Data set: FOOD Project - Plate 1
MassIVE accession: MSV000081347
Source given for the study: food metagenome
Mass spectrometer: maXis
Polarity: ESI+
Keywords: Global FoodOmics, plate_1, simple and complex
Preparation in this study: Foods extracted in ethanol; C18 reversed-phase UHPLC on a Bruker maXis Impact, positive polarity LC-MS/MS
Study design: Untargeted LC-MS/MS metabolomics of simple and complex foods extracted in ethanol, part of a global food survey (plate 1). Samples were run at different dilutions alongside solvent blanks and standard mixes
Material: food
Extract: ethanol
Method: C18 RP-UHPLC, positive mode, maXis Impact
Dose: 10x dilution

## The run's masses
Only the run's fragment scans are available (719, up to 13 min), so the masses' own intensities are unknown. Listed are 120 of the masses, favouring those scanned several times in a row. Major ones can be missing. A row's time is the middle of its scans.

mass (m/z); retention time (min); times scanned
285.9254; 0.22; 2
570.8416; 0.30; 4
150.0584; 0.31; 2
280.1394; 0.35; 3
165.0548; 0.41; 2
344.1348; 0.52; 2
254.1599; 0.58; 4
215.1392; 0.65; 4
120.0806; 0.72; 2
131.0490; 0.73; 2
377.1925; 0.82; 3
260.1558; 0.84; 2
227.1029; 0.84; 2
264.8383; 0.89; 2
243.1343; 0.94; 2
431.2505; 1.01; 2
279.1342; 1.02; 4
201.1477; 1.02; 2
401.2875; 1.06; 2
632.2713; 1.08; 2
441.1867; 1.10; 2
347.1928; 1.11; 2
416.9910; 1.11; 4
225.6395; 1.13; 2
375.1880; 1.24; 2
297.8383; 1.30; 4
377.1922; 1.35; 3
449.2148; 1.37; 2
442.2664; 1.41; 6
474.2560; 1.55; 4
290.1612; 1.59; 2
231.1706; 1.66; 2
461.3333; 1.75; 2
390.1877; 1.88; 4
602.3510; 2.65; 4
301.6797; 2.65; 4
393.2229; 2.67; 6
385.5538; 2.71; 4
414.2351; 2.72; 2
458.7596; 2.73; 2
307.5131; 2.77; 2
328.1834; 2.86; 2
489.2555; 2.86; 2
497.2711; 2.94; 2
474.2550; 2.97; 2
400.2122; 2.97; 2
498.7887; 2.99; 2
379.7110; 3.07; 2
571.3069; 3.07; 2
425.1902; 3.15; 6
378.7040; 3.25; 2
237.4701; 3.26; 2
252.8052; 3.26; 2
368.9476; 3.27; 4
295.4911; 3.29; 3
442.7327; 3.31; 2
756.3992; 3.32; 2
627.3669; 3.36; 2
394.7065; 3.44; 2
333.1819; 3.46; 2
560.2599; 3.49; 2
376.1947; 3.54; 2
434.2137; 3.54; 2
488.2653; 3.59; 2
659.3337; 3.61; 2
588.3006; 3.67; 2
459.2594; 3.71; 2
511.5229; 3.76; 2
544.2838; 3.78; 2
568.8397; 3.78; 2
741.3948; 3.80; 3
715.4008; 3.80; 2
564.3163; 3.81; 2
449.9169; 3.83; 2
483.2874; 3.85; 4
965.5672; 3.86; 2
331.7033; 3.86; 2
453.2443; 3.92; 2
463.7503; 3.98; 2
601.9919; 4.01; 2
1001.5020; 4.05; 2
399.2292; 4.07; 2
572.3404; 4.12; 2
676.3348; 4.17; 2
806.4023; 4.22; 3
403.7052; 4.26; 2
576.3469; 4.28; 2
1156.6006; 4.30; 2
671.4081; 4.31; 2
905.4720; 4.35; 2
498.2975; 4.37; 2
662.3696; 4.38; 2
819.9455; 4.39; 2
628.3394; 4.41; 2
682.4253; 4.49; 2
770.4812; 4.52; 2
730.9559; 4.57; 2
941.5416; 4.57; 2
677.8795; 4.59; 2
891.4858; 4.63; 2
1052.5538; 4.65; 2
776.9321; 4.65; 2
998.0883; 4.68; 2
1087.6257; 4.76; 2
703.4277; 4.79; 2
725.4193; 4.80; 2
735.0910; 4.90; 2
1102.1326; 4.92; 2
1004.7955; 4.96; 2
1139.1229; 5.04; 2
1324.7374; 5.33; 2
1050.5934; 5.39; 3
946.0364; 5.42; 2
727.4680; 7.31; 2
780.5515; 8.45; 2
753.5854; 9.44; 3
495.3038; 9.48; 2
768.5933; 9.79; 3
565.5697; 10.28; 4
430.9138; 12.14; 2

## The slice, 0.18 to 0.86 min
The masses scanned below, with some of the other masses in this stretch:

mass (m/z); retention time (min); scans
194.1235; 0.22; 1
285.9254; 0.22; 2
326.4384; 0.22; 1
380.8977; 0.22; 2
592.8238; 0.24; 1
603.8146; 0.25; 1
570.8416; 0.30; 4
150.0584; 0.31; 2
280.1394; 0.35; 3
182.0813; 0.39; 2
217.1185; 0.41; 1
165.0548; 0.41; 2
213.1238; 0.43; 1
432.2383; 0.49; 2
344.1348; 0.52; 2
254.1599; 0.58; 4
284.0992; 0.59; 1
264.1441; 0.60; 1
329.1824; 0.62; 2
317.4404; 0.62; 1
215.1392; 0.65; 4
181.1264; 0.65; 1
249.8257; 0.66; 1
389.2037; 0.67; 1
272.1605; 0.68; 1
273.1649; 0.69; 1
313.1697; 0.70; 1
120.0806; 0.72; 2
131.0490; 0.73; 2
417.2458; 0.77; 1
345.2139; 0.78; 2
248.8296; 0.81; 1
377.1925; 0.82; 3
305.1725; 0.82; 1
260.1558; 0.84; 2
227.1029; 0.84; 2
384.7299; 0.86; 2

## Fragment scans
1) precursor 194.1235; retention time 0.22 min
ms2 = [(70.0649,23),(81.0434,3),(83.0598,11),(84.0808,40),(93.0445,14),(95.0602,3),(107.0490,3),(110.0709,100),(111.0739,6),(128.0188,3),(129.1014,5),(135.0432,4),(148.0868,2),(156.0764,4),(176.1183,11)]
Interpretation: No formula scored well. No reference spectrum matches.

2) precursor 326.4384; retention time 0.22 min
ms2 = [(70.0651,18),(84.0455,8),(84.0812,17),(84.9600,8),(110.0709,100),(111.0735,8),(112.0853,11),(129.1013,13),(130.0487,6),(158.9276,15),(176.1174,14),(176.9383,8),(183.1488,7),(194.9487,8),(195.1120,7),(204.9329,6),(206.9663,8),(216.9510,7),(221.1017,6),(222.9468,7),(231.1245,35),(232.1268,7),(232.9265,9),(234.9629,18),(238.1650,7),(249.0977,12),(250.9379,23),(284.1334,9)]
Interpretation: By mass alone: 110.0709 C5H8N3+, 84.0812 C5H10N+, 70.0651 C4H8N+. Possible markers: 110.0709 (histidine immonium), 84.0812 (lysine or pipecolate immonium), 70.0651 (proline immonium). No formula scored well. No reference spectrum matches.

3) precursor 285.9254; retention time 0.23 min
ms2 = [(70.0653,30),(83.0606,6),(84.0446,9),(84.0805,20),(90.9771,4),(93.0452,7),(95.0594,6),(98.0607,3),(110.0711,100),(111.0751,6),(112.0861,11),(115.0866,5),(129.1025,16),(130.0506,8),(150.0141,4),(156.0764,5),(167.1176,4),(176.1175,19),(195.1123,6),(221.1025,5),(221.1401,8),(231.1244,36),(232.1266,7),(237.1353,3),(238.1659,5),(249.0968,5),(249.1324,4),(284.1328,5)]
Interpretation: By mass alone: 84.0805 C5H10N+, 84.0446 C4H6NO+, 83.0606 C4H7N2+, 70.0653 C4H8N+. Possible markers: 84.0805 (lysine or pipecolate immonium), 70.0653 (proline immonium). No formula scored well. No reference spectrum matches.

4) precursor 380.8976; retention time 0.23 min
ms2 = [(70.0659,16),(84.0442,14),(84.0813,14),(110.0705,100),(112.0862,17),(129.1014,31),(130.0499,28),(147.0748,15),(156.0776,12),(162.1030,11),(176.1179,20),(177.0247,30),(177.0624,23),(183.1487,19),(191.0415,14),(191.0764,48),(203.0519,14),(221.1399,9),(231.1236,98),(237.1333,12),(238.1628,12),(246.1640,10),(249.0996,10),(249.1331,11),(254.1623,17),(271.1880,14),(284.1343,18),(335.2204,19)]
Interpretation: By mass alone: 130.0499 C5H8NO3+, 112.0862 C5H10N3+, 110.0705 C5H8N3+, 84.0813 C5H10N+, 84.0442 C4H6NO+. Possible markers: 110.0705 (histidine immonium). No formula scored well. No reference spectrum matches.

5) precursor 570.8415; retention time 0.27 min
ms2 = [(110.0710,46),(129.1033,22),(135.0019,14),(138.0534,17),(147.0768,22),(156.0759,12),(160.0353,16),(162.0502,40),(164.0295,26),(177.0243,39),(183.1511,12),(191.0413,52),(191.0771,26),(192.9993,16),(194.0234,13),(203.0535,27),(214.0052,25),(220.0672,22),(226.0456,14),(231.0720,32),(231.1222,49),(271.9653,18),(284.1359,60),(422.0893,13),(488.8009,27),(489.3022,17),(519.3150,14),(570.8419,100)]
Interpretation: By mass alone: 156.0759 C6H10N3O2+, 110.0710 C5H8N3+. Possible markers: 110.0710 (histidine immonium). No formula scored well. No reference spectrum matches.

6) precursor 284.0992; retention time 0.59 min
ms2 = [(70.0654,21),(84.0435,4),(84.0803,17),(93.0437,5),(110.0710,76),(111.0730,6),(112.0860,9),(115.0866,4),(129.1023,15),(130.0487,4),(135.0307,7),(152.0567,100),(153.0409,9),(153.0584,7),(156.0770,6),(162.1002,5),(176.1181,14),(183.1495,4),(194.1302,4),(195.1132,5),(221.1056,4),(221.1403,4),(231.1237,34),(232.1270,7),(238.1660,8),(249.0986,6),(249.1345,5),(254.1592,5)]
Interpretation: Best ion formula, uncertain: C10H14N5O5+. (p = 0.84).
Peak assignments: 156.0770 C6H10N3O2+; 153.0409 C5H5N4O2+; 152.0567 C5H6N5O+; 135.0307 C5H3N4O+; 130.0487 C5H8NO3+; 112.0860 C5H10N3+; 110.0710 C5H8N3+; 93.0437 C5H5N2+; 84.0803 C5H10N+; 84.0435 C4H6NO+; 70.0654 C4H8N+
Ranked candidates for C10H13N5O5 [M+H]+: Guanosine, Nc1nc2c(ncn2C2OC(CO)C(O)C2O)c(=O)[nH]1 (0.22); Nc1nc2c(ncn2CC2OC(O)C(O)C2O)c(=O)[nH]1 (0.05); O=c1[nH]c(NC2OC(CO)C(O)C2O)nc2nc[nH]c12 (0.04); none of these (0.69)

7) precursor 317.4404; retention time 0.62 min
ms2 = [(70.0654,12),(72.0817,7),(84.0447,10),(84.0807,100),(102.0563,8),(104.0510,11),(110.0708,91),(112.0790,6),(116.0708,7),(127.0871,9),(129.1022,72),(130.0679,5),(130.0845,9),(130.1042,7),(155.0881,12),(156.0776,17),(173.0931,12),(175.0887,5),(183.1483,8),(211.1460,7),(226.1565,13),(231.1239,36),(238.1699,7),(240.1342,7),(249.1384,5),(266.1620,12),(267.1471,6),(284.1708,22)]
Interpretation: By mass alone: 116.0708 C5H10NO2+, 110.0708 C5H8N3+, 84.0807 C5H10N+, 84.0447 C4H6NO+, 70.0654 C4H8N+. Possible markers: 110.0708 (histidine immonium), 84.0807 (lysine or pipecolate immonium). No formula scored well. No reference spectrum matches.

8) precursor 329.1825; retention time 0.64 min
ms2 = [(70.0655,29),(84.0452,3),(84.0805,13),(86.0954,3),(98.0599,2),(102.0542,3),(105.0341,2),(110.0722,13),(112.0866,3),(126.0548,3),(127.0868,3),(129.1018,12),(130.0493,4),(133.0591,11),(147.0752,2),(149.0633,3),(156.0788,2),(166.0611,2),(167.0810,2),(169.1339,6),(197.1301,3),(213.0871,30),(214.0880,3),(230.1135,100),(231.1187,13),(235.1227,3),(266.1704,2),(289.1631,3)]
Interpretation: [M+H]+ of C14H24N4O5; a weak lead is Val-Pro-Asn, CC(C)C(N)C(=O)N1CCCC1C(=O)NC(CC(N)=O)C(=O)O or something close to it. (p = 0.52).
Peak assignments: 230.1135 C9H16N3O4+; 213.0871 C9H13N2O4+; 169.1339 C9H17N2O+; 84.0805 C5H10N+; 70.0655 C4H8N+

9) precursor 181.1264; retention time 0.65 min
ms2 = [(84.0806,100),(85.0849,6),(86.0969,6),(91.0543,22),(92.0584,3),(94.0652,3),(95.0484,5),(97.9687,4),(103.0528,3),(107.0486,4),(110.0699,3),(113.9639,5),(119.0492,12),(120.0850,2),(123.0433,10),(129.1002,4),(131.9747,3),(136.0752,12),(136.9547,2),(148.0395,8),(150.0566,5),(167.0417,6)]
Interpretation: No formula scored well. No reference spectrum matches.

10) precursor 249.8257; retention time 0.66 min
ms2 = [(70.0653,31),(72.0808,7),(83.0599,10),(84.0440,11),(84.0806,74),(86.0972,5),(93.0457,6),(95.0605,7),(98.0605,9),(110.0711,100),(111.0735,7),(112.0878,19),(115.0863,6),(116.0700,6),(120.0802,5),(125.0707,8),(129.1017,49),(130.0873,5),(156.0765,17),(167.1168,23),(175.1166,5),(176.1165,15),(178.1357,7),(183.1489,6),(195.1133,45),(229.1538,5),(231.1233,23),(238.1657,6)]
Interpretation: No formula scored well. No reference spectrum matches.

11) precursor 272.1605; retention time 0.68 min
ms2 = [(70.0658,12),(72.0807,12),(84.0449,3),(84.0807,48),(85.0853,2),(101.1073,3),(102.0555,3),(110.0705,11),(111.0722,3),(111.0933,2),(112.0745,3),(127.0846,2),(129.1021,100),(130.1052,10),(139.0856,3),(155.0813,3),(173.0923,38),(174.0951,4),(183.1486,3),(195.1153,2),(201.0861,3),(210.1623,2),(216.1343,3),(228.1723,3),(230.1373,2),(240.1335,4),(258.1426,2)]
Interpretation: Best ion formula, uncertain: C12H22N3O4+. (p = 0.90).
Peak assignments: 173.0923 C7H13N2O3+; 110.0705 C5H8N3+; 84.0807 C5H10N+; 72.0807 C4H10N+; 70.0658 C4H8N+

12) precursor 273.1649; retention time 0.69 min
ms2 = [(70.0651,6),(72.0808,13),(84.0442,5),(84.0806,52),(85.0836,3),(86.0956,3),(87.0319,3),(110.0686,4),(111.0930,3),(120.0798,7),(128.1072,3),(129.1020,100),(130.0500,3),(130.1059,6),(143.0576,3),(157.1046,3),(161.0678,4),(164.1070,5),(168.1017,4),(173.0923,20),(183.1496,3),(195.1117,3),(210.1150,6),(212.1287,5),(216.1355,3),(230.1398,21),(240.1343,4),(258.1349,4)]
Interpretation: Best ion formula, uncertain: C12H22N3O4+. What was isolated is the M+1 isotope of that ion. (p = 0.57)

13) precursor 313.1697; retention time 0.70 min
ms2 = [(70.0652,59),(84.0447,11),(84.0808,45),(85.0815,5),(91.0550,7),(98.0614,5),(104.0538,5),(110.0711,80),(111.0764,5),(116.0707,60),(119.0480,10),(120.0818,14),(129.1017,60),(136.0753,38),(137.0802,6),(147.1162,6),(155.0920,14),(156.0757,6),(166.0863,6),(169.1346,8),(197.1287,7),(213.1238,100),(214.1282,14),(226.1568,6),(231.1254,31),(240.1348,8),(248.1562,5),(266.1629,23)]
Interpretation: By mass alone: 166.0863 C9H12NO2+, 155.0920 C6H11N4O+, 147.1162 C11H15+, 136.0753 C8H10NO+, 116.0707 C5H10NO2+, 110.0711 C5H8N3+, 84.0808 C5H10N+, 84.0447 C4H6NO+, 70.0652 C4H8N+. Possible markers: 136.0753 (tyrosine immonium), 110.0711 (histidine immonium), 84.0808 (lysine or pipecolate immonium). No formula scored well. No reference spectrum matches.

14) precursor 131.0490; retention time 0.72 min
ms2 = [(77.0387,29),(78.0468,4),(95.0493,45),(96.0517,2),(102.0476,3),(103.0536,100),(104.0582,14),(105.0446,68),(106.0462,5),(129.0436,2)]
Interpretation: Composition C9H7O+; not identified further. (p = 1.00).
Peak assignments: 103.0536 C8H7+; 77.0387 C6H5+

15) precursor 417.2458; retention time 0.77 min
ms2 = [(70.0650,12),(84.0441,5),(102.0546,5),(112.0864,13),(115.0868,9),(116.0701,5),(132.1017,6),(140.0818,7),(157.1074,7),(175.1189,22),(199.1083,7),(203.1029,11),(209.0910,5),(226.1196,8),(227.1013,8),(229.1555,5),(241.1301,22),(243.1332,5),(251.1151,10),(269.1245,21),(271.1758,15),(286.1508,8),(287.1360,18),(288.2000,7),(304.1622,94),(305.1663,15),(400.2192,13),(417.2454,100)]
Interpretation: Likely formula C17H32N6O6 ([M+H]+, ion C17H33N6O6+). (p = 0.94).
Peak assignments: 417.2454 precursor; 400.2192 C17H30N5O6+; 287.1360 C13H21NO6+•; 286.1508 C11H20N5O4+; 271.1758 C12H23N4O3+; 269.1245 C11H17N4O4+; 251.1151 C13H17NO4+•; 227.1013 C10H15N2O4+; 209.0910 C10H13N2O3+; 199.1083 C9H15N2O3+; 175.1189 C6H15N4O2+; 157.1074 C6H13N4O+; 140.0818 C6H10N3O+; 132.1017 C6H14NO2+; 116.0701 C5H10NO2+; 115.0868 C5H11N2O+; 112.0864 C5H10N3+; 102.0546 C4H8NO2+; 84.0441 C4H6NO+; 70.0650 C4H8N+

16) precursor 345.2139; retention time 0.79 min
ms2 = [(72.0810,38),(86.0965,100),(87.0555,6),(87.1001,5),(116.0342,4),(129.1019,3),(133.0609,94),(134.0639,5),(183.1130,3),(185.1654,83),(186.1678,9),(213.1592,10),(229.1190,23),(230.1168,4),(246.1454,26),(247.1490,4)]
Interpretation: Likely formula C15H28N4O5 ([M+H]+, ion C15H29N4O5+). (p = 1.00). Likely class: Polypeptides.
Peak assignments: 230.1168 C14H16NO2+; 213.1592 C11H21N2O2+; 185.1654 C10H21N2O+; 133.0609 C4H9N2O3+; 87.0555 C3H7N2O+; 86.0965 C5H12N+; 72.0810 C4H10N+
Ranked candidates for C15H28N4O5 [M+H]+: Val-Leu-Asn, CC(C)CC(NC(=O)C(N)C(C)C)C(=O)NC(CC(N)=O)C(=O)O (0.21); Val-Ile-Asn, CCC(C)C(NC(=O)C(N)C(C)C)C(=O)NC(CC(N)=O)C(=O)O (0.08); none of these (0.71)

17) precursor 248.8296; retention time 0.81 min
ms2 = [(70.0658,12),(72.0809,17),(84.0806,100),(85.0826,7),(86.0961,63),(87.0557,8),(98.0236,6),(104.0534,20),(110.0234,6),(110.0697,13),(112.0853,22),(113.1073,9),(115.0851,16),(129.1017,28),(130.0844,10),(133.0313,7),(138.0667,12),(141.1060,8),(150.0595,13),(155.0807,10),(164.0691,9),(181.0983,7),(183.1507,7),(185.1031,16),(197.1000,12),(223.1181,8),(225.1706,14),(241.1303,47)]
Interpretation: No formula scored well. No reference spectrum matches.

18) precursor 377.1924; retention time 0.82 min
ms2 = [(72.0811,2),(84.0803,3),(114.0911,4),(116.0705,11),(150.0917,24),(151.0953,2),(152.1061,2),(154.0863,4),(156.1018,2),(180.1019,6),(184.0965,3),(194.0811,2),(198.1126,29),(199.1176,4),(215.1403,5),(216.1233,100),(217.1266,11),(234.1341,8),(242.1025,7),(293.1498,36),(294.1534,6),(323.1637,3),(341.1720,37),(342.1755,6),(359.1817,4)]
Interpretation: Likely formula C16H28N2O8 ([M+H]+, ion C16H29N2O8+). (p = 0.99). Likely class: Carboxylic acids and derivatives.
Peak assignments: 293.1498 C15H21N2O4+; 242.1025 C11H16NO5+; 234.1341 C10H20NO5+; 216.1233 C10H18NO4+; 198.1126 C10H16NO3+; 180.1019 C10H14NO2+; 154.0863 C8H12NO2+; 150.0917 C9H12NO+; 116.0705 C5H10NO2+; 114.0911 C6H12NO+
Ranked candidates for C16H28N2O8 [M+H]+: CC(C)C(NCC(=O)C(O)C(O)C(O)CO)C(=O)N1CCCC1C(=O)O (in silico) (0.14); none of these (0.86)

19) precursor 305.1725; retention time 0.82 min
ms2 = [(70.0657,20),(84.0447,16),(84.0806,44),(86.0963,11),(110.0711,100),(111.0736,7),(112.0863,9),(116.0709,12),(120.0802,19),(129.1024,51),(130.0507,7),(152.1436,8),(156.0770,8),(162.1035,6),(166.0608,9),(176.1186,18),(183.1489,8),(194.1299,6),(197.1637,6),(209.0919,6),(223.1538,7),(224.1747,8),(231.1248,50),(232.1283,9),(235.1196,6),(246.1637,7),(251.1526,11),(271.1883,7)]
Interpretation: By mass alone: 152.1436 C10H18N+, 116.0709 C5H10NO2+, 112.0863 C5H10N3+, 110.0711 C5H8N3+, 86.0963 C5H12N+, 84.0806 C5H10N+, 84.0447 C4H6NO+, 70.0657 C4H8N+. Possible markers: 110.0711 (histidine immonium), 84.0806 (lysine or pipecolate immonium), 84.0447 (glutamate or glutamine fragment). Ranked ion formulas (unconfirmed): C14H21N6O2+, score 0.28. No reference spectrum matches.

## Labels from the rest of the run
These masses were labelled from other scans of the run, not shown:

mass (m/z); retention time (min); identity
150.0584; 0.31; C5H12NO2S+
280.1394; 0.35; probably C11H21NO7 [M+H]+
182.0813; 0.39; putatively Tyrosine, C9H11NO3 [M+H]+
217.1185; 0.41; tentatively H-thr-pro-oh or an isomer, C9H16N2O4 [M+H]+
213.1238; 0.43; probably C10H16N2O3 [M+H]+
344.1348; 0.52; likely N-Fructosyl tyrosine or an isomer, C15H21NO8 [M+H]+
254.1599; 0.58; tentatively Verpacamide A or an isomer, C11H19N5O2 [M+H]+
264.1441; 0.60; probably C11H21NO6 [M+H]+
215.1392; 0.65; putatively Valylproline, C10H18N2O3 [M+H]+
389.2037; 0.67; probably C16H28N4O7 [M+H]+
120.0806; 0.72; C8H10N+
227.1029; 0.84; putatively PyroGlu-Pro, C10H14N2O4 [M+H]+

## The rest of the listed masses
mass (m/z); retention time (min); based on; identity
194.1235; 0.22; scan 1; not assigned
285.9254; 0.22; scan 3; not assigned
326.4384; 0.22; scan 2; not assigned
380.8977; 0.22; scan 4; not assigned
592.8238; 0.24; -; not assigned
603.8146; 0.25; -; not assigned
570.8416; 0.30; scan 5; not assigned
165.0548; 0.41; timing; probably [M+H-NH3]+ of the molecule that gives 182.0813 (putatively Tyrosine)
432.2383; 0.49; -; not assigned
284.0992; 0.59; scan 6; tentatively C10H14N5O5+
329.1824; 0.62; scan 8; tentatively Val-Pro-Asn or an isomer, C14H24N4O5 [M+H]+
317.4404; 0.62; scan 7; not assigned
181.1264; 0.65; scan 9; not assigned
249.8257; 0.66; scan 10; not assigned
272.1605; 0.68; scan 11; tentatively C12H22N3O4+
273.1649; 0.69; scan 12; perhaps an isotope peak of C12H22N3O4+
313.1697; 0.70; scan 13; not assigned
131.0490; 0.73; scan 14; C9H7O+
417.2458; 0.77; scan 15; probably C17H32N6O6 [M+H]+
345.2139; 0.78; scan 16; probably C15H28N4O5 [M+H]+
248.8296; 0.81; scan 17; not assigned
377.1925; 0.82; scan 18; probably C16H28N2O8 [M+H]+
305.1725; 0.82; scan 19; not assigned
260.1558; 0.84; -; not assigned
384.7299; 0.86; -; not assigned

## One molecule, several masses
- At 0.39 min, 2 masses probably come from one molecule, putatively Tyrosine (C9H11NO3): 182.0813 [M+H]+ and 165.0548 [M+H-NH3]+.